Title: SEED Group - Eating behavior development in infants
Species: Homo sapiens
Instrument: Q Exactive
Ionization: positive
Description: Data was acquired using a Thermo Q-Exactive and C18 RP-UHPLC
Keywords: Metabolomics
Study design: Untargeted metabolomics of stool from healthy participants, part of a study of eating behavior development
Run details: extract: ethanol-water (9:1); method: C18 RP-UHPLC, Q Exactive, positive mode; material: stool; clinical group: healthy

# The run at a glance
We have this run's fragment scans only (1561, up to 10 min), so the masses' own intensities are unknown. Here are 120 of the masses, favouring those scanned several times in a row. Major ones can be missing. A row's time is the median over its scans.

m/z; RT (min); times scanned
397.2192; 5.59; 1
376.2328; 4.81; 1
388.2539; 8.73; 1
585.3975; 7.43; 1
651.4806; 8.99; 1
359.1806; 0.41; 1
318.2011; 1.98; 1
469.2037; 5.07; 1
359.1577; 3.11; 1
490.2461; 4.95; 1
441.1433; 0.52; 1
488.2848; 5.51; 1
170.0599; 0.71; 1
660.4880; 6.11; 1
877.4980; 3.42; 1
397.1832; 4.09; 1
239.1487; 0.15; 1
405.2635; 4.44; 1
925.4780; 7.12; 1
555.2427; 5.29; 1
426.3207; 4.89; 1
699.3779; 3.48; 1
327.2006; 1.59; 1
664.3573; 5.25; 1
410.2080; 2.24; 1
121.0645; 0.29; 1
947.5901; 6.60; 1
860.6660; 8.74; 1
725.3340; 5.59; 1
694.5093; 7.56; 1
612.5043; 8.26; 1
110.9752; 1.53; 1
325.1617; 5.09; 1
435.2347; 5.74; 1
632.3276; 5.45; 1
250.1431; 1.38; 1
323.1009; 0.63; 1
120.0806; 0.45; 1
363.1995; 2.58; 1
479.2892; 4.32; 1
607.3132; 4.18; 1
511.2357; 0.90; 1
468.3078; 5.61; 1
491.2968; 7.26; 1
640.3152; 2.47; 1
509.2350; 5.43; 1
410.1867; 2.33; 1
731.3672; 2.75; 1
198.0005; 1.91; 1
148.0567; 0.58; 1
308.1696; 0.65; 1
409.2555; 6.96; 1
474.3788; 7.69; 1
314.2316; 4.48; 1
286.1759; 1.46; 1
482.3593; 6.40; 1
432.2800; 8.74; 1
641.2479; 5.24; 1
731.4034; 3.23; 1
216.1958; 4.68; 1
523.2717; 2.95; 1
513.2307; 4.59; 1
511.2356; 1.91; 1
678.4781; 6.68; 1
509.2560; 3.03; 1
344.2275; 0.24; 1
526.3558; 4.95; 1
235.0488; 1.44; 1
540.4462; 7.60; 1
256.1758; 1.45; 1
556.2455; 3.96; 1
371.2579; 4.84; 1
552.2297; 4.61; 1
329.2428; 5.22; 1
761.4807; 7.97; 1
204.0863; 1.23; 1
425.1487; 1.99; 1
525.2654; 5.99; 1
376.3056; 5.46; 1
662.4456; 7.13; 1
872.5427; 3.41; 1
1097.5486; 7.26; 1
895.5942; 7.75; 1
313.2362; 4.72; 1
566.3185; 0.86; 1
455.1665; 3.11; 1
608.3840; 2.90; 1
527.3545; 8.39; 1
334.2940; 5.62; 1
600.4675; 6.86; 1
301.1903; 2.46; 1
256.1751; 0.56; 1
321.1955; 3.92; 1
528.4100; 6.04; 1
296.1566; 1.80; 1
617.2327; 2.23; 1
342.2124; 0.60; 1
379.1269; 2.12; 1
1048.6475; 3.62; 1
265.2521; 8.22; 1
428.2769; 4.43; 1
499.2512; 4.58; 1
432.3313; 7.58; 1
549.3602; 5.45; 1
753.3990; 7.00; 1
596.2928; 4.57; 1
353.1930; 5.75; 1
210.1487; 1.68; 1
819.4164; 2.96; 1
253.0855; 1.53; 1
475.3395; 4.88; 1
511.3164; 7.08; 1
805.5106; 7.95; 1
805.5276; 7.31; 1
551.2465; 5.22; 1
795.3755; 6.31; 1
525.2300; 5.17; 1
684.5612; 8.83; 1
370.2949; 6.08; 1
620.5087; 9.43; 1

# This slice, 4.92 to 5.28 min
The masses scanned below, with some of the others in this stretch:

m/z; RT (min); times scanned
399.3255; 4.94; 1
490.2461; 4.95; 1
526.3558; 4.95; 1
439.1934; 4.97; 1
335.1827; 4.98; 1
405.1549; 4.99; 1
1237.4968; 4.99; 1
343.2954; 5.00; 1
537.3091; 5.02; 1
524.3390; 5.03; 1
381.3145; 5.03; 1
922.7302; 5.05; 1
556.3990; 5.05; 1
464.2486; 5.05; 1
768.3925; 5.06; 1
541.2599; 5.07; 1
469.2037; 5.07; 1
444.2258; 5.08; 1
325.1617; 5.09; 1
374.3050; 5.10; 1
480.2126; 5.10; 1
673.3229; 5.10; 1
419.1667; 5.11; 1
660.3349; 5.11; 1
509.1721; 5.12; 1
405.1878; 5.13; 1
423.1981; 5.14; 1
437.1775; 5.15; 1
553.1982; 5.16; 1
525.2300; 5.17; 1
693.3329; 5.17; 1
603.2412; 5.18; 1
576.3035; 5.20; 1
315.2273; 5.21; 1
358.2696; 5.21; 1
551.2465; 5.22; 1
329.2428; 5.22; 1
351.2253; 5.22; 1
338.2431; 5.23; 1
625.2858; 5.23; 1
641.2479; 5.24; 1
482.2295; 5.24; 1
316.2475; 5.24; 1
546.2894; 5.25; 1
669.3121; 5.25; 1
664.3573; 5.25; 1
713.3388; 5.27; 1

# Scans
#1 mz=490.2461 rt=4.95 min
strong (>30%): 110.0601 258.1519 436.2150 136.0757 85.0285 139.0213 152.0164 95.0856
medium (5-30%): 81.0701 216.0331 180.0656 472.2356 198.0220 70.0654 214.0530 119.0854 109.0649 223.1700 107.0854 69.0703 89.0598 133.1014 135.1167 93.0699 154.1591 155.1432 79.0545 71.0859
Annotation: Tentative composition C23H40NO8S+.
Assigned peaks: 472.2356 C23H38NO7S+ (H2O lost); 436.2150 C23H34NO5S+ (3 H2O lost); 258.1519 C13H24NO2S+; 223.1700 C14H23O2+; 216.0331 C8H10NO4S+; 214.0530 C9H12NO3S+; 198.0220 C8H8NO3S+; 180.0656 C9H10NO3+; 155.1432 C10H19O+; 154.1591 C10H20N+; 152.0164 C7H6NOS+; 139.0213 C7H7OS+; 136.0757 C8H10NO+; 135.1167 C10H15+; 119.0854 C9H11+; 110.0601 C6H8NO+; 109.0649 C7H9O+; 107.0854 C8H11+; 95.0856 C7H11+; 93.0699 C7H9+; 89.0598 C4H9O2+; 85.0285 C4H5O2+; 81.0701 C6H9+; 79.0545 C6H7+; 71.0859 C5H11+; 70.0654 C4H8N+; 69.0703 C5H9+

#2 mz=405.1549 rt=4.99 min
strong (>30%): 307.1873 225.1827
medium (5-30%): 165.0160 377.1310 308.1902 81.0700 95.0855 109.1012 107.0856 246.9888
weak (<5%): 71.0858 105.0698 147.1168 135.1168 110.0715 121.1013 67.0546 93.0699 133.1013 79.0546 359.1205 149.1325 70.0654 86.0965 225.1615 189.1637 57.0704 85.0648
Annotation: C16H30NaO8S+; most likely C16H30O8S as [M+Na]+. No structure assigned.
Assigned peaks: 307.1873 C16H28NaO4+ (H2O4S lost); 246.9888 C6H8NaO7S+; 225.1827 C12H26NaO2+; 147.1168 C11H15+; 135.1168 C10H15+; 109.1012 C8H13+; 107.0856 C8H11+; 105.0698 C8H9+; 95.0855 C7H11+; 81.0700 C6H9+; 71.0858 C5H11+
Possible structures for C16H30O8S [M+Na]+ (probability): 4-(2-decoxyethoxy)-4-oxo-3-sulfobutanoic acid, CCCCCCCCCCOCCOC(=O)C(CC(=O)O)S(=O)(=O)O, p=0.16; CCCCCCCCCCOCCOC(=O)CC(C(=O)O)S(=O)(=O)O (in silico), p=0.07; something else, p=0.77

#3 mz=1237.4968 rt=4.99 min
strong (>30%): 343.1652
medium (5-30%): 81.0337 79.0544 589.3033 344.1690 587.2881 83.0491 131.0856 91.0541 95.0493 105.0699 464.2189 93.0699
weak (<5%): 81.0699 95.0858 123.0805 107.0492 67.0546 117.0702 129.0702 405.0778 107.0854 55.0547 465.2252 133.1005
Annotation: Low-mass fragments fit 131.0856 C10H11+, 105.0699 C8H9+, 95.0493 C6H7O+, 93.0699 C7H9+, 91.0541 C7H7+, 83.0491 C5H7O+, 81.0337 C5H5O+, 79.0544 C6H7+.

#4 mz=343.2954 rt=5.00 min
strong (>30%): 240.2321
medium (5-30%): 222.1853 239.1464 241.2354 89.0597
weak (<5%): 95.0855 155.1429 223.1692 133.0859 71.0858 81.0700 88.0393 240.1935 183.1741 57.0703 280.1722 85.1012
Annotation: Formula C19H38N2O3, ion [M+H]+. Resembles Lauramidopropyl betaine (CCCCCCCCCCCC(=O)NCCC[N+](C)(C)CC(=O)[O-]) but not peak for peak; possibly an isomer. Chain, branch and double-bond positions are not determined.
Assigned peaks: 240.2321 C15H30NO+; 183.1741 C12H23O+; 95.0855 C7H11+; 85.1012 C6H13+; 81.0700 C6H9+; 71.0858 C5H11+; 57.0703 C4H9+

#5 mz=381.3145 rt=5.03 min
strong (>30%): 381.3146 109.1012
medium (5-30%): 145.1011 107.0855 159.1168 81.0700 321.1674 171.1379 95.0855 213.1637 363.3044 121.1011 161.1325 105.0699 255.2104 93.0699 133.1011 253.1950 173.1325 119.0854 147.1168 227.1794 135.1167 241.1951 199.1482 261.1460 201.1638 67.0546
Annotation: The ion is C27H41O+. Class: Steroids and steroid derivatives.
Assigned peaks: 381.3146 precursor; 363.3044 C27H39+ (H2O lost); 255.2104 C19H27+; 253.1950 C19H25+; 241.1951 C18H25+; 227.1794 C17H23+; 213.1637 C16H21+; 201.1638 C15H21+; 199.1482 C15H19+; 173.1325 C13H17+; 161.1325 C12H17+; 159.1168 C12H15+; 147.1168 C11H15+; 145.1011 C11H13+; 135.1167 C10H15+; 121.1011 C9H13+; 119.0854 C9H11+; 109.1012 C8H13+; 107.0855 C8H11+; 105.0699 C8H9+; 95.0855 C7H11+; 93.0699 C7H9+; 81.0700 C6H9+; 67.0546 C5H7+

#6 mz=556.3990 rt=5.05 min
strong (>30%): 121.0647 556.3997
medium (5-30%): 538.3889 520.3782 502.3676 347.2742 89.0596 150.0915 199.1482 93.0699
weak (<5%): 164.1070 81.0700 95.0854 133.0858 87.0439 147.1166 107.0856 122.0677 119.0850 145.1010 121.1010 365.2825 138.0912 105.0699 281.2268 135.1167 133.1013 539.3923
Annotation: C34H54NO5+; most likely C34H53NO5 as [M+H]+. No structure assigned.
Assigned peaks: 556.3997 precursor; 538.3889 C34H52NO4+ (H2O lost); 520.3782 C34H50NO3+ (2 H2O lost); 502.3676 C34H48NO2+ (3 H2O lost); 347.2742 C26H35+; 199.1482 C15H19+; 164.1070 C10H14NO+; 150.0915 C9H12NO+; 121.0647 C8H9O+; 95.0854 C7H11+; 93.0699 C7H9+; 81.0700 C6H9+

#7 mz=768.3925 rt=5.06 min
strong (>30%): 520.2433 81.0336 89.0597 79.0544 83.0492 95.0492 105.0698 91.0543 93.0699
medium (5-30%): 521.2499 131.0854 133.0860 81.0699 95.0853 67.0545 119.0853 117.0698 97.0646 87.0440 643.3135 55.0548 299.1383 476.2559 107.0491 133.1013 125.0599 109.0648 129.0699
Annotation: Low-mass fragments fit 131.0854 C10H11+, 129.0699 C10H9+, 125.0599 C7H9O2+, 119.0853 C9H11+, 117.0698 C9H9+, 109.0648 C7H9O+, 107.0491 C7H7O+, 105.0698 C8H9+, 97.0646 C6H9O+, 95.0853 C7H11+, 95.0492 C6H7O+, 93.0699 C7H9+, 91.0543 C7H7+, 89.0597 C4H9O2+, 87.0440 C4H7O2+, 83.0492 C5H7O+, 81.0699 C6H9+, 81.0336 C5H5O+, 79.0544 C6H7+, 67.0545 C5H7+, 55.0548 C4H7+. Commonly read as 91.0543 (benzyl or tropylium), 89.0597 (polyethylene glycol unit), though other structures fit.

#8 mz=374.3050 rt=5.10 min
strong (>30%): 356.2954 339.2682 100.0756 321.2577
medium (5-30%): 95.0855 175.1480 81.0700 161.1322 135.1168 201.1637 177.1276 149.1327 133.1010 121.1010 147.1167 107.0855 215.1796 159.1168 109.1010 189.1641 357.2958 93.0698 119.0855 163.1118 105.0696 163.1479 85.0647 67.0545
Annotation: Level 3: related to the [M+H-H2O]+ ion of ChenoDeoxyCholic acid, CC(CCC(=O)O)C1CCC2C3C(O)CC4CC(O)CCC4(C)C3CCC12C, with +HN -O (-0.9840 Da). Ion formula C24H40NO2+. Likely change: O replaced by NH (such as acid to amide). The link is tentative.
Assigned peaks: 356.2954 C24H38NO+ (H2O lost); 339.2682 C24H35O+ (H2O + NH3 lost); 321.2577 C24H33+ (2 H2O + NH3 lost); 215.1796 C16H23+; 201.1637 C15H21+; 189.1641 C14H21+; 177.1276 C12H17O+; 175.1480 C13H19+; 163.1479 C12H19+; 163.1118 C11H15O+; 161.1322 C12H17+; 159.1168 C12H15+; 149.1327 C11H17+; 147.1167 C11H15+; 135.1168 C10H15+; 121.1010 C9H13+; 119.0855 C9H11+; 109.1010 C8H13+; 107.0855 C8H11+; 105.0696 C8H9+; 95.0855 C7H11+; 93.0698 C7H9+; 81.0700 C6H9+; 67.0545 C5H7+

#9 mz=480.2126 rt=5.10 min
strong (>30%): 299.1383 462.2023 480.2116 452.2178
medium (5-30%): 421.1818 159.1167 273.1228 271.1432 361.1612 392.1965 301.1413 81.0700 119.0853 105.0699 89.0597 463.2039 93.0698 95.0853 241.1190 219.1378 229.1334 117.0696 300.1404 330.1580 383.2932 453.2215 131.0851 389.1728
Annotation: Tentative composition C26H30N3O6+.
Assigned peaks: 480.2116 precursor; 462.2023 C26H28N3O5+ (H2O lost); 452.2178 C25H30N3O5+ (CO lost); 392.1965 C23H26N3O3+ (C3H4O3 lost); 299.1383 C17H19N2O3+; 273.1228 C15H17N2O3+; 271.1432 C16H19N2O2+; 241.1190 C11H17N2O4+; 229.1334 C14H17N2O+; 219.1378 C14H19O2+; 159.1167 C12H15+; 131.0851 C10H11+; 119.0853 C9H11+; 117.0696 C9H9+; 105.0699 C8H9+; 95.0853 C7H11+; 93.0698 C7H9+; 81.0700 C6H9+
Possible structures for C26H29N3O6 [M+H]+ (probability): C=CC1=C(C)C(=Cc2[nH]c(Cc3[nH]c(C=O)c(C)c3CCC(=O)O)c(CCC(=O)O)c2C)NC1=O, p=0.05; C=CC1=C(C)C(=O)NC1=Cc1[nH]c(Cc2[nH]c(C=O)c(C)c2CCC(=O)O)c(CCC(=O)O)c1C, p=0.05; something else, p=0.90

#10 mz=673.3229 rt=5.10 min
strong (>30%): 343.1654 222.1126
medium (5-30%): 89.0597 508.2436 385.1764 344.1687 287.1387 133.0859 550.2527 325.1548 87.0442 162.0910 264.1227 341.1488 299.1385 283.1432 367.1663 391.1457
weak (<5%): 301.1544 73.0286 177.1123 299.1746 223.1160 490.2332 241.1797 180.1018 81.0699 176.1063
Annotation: Low-mass fragments fit 89.0597 C4H9O2+, 87.0442 C4H7O2+. Commonly read as 89.0597 (polyethylene glycol unit), though other structures fit.

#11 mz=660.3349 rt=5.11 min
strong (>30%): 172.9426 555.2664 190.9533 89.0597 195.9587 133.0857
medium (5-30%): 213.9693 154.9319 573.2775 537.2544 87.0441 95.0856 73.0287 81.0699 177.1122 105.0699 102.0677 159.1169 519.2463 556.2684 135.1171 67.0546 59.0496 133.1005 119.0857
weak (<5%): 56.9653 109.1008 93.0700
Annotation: Low-mass fragments fit 159.1169 C12H15+, 135.1171 C10H15+, 119.0857 C9H11+, 105.0699 C8H9+, 95.0856 C7H11+, 89.0597 C4H9O2+, 87.0441 C4H7O2+, 81.0699 C6H9+, 73.0287 C3H5O2+, 67.0546 C5H7+, 59.0496 C3H7O+. Commonly read as 89.0597 (polyethylene glycol unit), though other structures fit.

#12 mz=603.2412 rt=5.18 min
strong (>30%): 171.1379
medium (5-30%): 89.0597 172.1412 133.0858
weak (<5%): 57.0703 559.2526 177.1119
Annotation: Low-mass fragments fit 171.1379 C10H19O2+, 89.0597 C4H9O2+. Commonly read as 89.0597 (polyethylene glycol unit), though other structures fit. Candidate ion formulas, none certain: C31H39O12+ 0.33; C29H40NaO12+ 0.13.

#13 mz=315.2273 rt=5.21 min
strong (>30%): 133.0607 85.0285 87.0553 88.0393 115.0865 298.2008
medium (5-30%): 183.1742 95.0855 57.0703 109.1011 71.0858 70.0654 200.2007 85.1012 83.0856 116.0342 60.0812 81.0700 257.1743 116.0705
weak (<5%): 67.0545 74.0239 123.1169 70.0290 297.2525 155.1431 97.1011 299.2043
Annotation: C16H31N2O4+; most likely C16H30N2O4 as [M+H]+. No structure assigned.
Assigned peaks: 298.2008 C16H28NO4+ (NH3 lost); 257.1743 C14H25O4+ (C2H6N2 lost); 200.2007 C12H26NO+; 183.1742 C12H23O+; 133.0607 C4H9N2O3+; 123.1169 C9H15+; 116.0705 C5H10NO2+; 116.0342 C4H6NO3+; 115.0865 C5H11N2O+; 109.1011 C8H13+; 95.0855 C7H11+; 88.0393 C3H6NO2+; 87.0553 C3H7N2O+; 85.1012 C6H13+; 85.0285 C4H5O2+; 83.0856 C6H11+; 81.0700 C6H9+; 74.0239 C2H4NO2+; 71.0858 C5H11+; 70.0654 C4H8N+; 67.0545 C5H7+; 60.0812 C3H10N+; 57.0703 C4H9+

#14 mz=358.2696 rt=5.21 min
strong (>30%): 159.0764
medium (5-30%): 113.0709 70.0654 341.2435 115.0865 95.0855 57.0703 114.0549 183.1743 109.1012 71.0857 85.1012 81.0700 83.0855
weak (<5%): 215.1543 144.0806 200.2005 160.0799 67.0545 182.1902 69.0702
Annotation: C18H35N3O4, seen as [M+H]+. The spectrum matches Citrulline-C12:0, CCCCCCCCCCCC(=O)NC(CCCNC(N)=O)C(=O)O (MSI level 2). Branching and double-bond position are not determined by this spectrum.
Assigned peaks: 341.2435 C18H33N2O4+ (NH3 lost); 200.2005 C12H26NO+; 183.1743 C12H23O+; 182.1902 C12H24N+; 159.0764 C6H11N2O3+; 115.0865 C5H11N2O+; 114.0549 C5H8NO2+; 113.0709 C5H9N2O+; 109.1012 C8H13+; 95.0855 C7H11+; 85.1012 C6H13+; 83.0855 C6H11+; 81.0700 C6H9+

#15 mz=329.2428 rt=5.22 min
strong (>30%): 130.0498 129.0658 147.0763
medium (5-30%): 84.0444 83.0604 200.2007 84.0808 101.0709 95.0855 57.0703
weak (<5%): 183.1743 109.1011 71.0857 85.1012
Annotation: [M+H]+ of C17H32N2O4; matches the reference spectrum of CCCCCCCCCCCC(=O)NC(CCC(N)=O)C(=O)O. Branching and double-bond position are not determined by this spectrum.
Assigned peaks: 200.2007 C12H26NO+; 183.1743 C12H23O+; 147.0763 C5H11N2O3+; 130.0498 C5H8NO3+; 129.0658 C5H9N2O2+; 109.1011 C8H13+; 101.0709 C4H9N2O+; 95.0855 C7H11+; 85.1012 C6H13+; 84.0444 C4H6NO+; 83.0604 C4H7N2+; 71.0857 C5H11+; 57.0703 C4H9+

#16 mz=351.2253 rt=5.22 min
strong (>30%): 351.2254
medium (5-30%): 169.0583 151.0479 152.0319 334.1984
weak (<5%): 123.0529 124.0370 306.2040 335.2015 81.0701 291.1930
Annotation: Elutes with scan 15, and the two masses fit one molecule, C17H32N2O4, as [M+H]+ there and [M+Na]+ here. That would make the ion C17H32N2NaO4+.
Assigned peaks: 351.2254 precursor; 334.1984 C17H29NNaO4+ (NH3 lost); 306.2040 C16H29NNaO3+ (CH3NO lost); 169.0583 C5H10N2NaO3+; 152.0319 C5H7NNaO3+; 151.0479 C5H8N2NaO2+; 124.0370 C4H7NNaO2+; 123.0529 C4H8N2NaO+
Possible structures for C17H32N2O4 [M+Na]+ (probability): 5-amino-2-(dodecanoylamino)-5-oxopentanoic acid, CCCCCCCCCCCC(=O)NC(CCC(N)=O)C(=O)O, p=0.17; something else, p=0.83

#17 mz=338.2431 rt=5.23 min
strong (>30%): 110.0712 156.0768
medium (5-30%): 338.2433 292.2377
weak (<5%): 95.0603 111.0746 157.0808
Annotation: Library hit: CCCCCCCCCCCC(=O)NC(Cc1c[nH]cn1)C(=O)O; C18H31N3O3; [M+H]+. Could also be His-C12:0.
Assigned peaks: 338.2433 precursor; 292.2377 C17H30N3O+ (CH2O2 lost); 156.0768 C6H10N3O2+; 110.0712 C5H8N3+; 95.0603 C5H7N2+

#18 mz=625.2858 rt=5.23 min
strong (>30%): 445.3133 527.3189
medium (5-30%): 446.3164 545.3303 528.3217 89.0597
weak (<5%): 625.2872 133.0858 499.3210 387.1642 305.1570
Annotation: C26H50NaO13S+; most likely C26H50O13S as [M+Na]+. No structure assigned. This ion alone may not settle the call.
Assigned peaks: 625.2872 precursor; 545.3303 C26H50NaO10+ (SO3 lost); 527.3189 C26H48NaO9+ (H2O4S lost); 445.3133 C22H46NaO7+; 89.0597 C4H9O2+

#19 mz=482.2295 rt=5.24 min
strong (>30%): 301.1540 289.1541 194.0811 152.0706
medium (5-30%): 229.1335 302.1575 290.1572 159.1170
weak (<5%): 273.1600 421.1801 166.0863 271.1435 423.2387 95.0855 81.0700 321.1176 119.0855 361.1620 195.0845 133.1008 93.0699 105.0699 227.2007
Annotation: C26H32N3O6+; most likely C26H31N3O6 as [M+H]+. No structure assigned.
Assigned peaks: 301.1540 C17H21N2O3+; 289.1541 C16H21N2O3+; 273.1600 C16H21N2O2+; 229.1335 C14H17N2O+; 194.0811 C10H12NO3+; 159.1170 C12H15+; 152.0706 C8H10NO2+

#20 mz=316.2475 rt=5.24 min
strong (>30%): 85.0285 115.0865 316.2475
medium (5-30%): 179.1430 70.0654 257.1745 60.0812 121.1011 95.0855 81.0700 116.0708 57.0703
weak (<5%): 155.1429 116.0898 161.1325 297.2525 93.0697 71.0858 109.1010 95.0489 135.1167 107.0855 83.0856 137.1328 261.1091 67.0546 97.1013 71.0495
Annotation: [M+H]+ of CAR 10:0, C17H33NO4 (rule-based lipid annotation).
Assigned peaks: 316.2475 precursor; 257.1745 C14H25O4+ (C3H9N lost); 155.1429 C10H19O+; 121.1011 C9H13+; 116.0708 C5H10NO2+; 95.0855 C7H11+; 85.0285 C4H5O2+; 81.0700 C6H9+; 70.0654 C4H8N+; 60.0812 C3H10N+; 57.0703 C4H9+

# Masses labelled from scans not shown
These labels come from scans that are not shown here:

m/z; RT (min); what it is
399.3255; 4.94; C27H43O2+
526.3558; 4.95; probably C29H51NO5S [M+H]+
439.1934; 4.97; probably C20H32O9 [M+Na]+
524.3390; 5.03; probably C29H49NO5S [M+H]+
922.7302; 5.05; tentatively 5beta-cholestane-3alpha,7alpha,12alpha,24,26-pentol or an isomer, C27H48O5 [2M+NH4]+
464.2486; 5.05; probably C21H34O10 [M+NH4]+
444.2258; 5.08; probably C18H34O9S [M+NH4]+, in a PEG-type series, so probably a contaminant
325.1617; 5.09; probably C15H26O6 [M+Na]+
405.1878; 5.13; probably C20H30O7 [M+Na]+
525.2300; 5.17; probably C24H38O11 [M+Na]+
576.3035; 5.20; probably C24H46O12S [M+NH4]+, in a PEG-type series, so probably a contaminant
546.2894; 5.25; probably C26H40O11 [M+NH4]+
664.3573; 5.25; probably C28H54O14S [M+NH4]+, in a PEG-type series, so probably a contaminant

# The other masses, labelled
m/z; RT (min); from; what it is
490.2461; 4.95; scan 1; tentatively C23H40NO8S+
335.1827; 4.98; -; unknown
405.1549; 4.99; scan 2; probably C16H30O8S [M+Na]+
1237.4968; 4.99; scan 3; unknown
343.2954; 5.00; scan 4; tentatively Lauramidopropyl betaine or an isomer, C19H38N2O3 [M+H]+, usually a lab contaminant
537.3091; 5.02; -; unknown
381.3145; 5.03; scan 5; C27H41O+
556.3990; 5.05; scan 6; probably C34H53NO5 [M+H]+
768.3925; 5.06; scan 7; unknown
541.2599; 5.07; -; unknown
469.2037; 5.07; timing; probably [M+Na]+ of the molecule that gives 464.2486 (C21H34O10)
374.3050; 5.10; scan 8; C24H40NO2+
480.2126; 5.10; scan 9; tentatively C26H30N3O6+
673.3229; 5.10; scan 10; unknown
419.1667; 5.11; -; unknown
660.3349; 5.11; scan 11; unknown
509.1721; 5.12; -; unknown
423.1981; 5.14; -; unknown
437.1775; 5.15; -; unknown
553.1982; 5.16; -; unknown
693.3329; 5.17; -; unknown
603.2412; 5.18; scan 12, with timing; probably [M+2Na-H]+ of the molecule that gives 576.3035 (C24H46O12S), in a PEG-type series, so probably a contaminant
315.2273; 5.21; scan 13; probably C16H30N2O4 [M+H]+
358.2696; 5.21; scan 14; putatively Citrulline-C12:0 or an isomer, C18H35N3O4 [M+H]+
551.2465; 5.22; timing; probably [M+Na]+ of the molecule that gives 546.2894 (C26H40O11)
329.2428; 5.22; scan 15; putatively CCCCCCCCCCCC(=O)NC(CCC(N)=O)C(=O)O or an isomer, C17H32N2O4 [M+H]+
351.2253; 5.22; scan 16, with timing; probably [M+Na]+ of the molecule that gives 329.2428 (putatively CCCCCCCCCCCC(=O)NC(CCC(N)=O)C(=O)O or an isomer)
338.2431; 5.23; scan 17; putatively CCCCCCCCCCCC(=O)NC(Cc1c[nH]cn1)C(=O)O or an isomer, C18H31N3O3 [M+H]+
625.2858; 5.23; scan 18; probably C26H50O13S [M+Na]+
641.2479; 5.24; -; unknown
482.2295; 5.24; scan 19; probably C26H31N3O6 [M+H]+
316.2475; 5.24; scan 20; CAR 10:0, C17H33NO4 [M+H]+
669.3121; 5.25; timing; probably [M+Na]+ of the molecule that gives 664.3573 (C28H54O14S), in a PEG-type series, so probably a contaminant
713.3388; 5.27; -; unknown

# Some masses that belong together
- At 5.05 min, 2 masses probably come from one molecule, C21H34O10: 464.2486 [M+NH4]+ and 469.2037 [M+Na]+.
- At 5.20 min, 2 masses probably come from one molecule, C24H46O12S, in a PEG-type series, so probably a contaminant: 576.3035 [M+NH4]+ and 603.2412 [M+2Na-H]+.
- At 5.22 min, 2 masses probably come from one molecule, putatively CCCCCCCCCCCC(=O)NC(CCC(N)=O)C(=O)O or an isomer (C17H32N2O4): 329.2428 [M+H]+ and 351.2253 [M+Na]+.
- At 5.25 min, 2 masses probably come from one molecule, C26H40O11: 546.2894 [M+NH4]+ and 551.2465 [M+Na]+.
- At 5.25 min, 2 masses probably come from one molecule, C28H54O14S, in a PEG-type series, so probably a contaminant: 664.3573 [M+NH4]+ and 669.3121 [M+Na]+.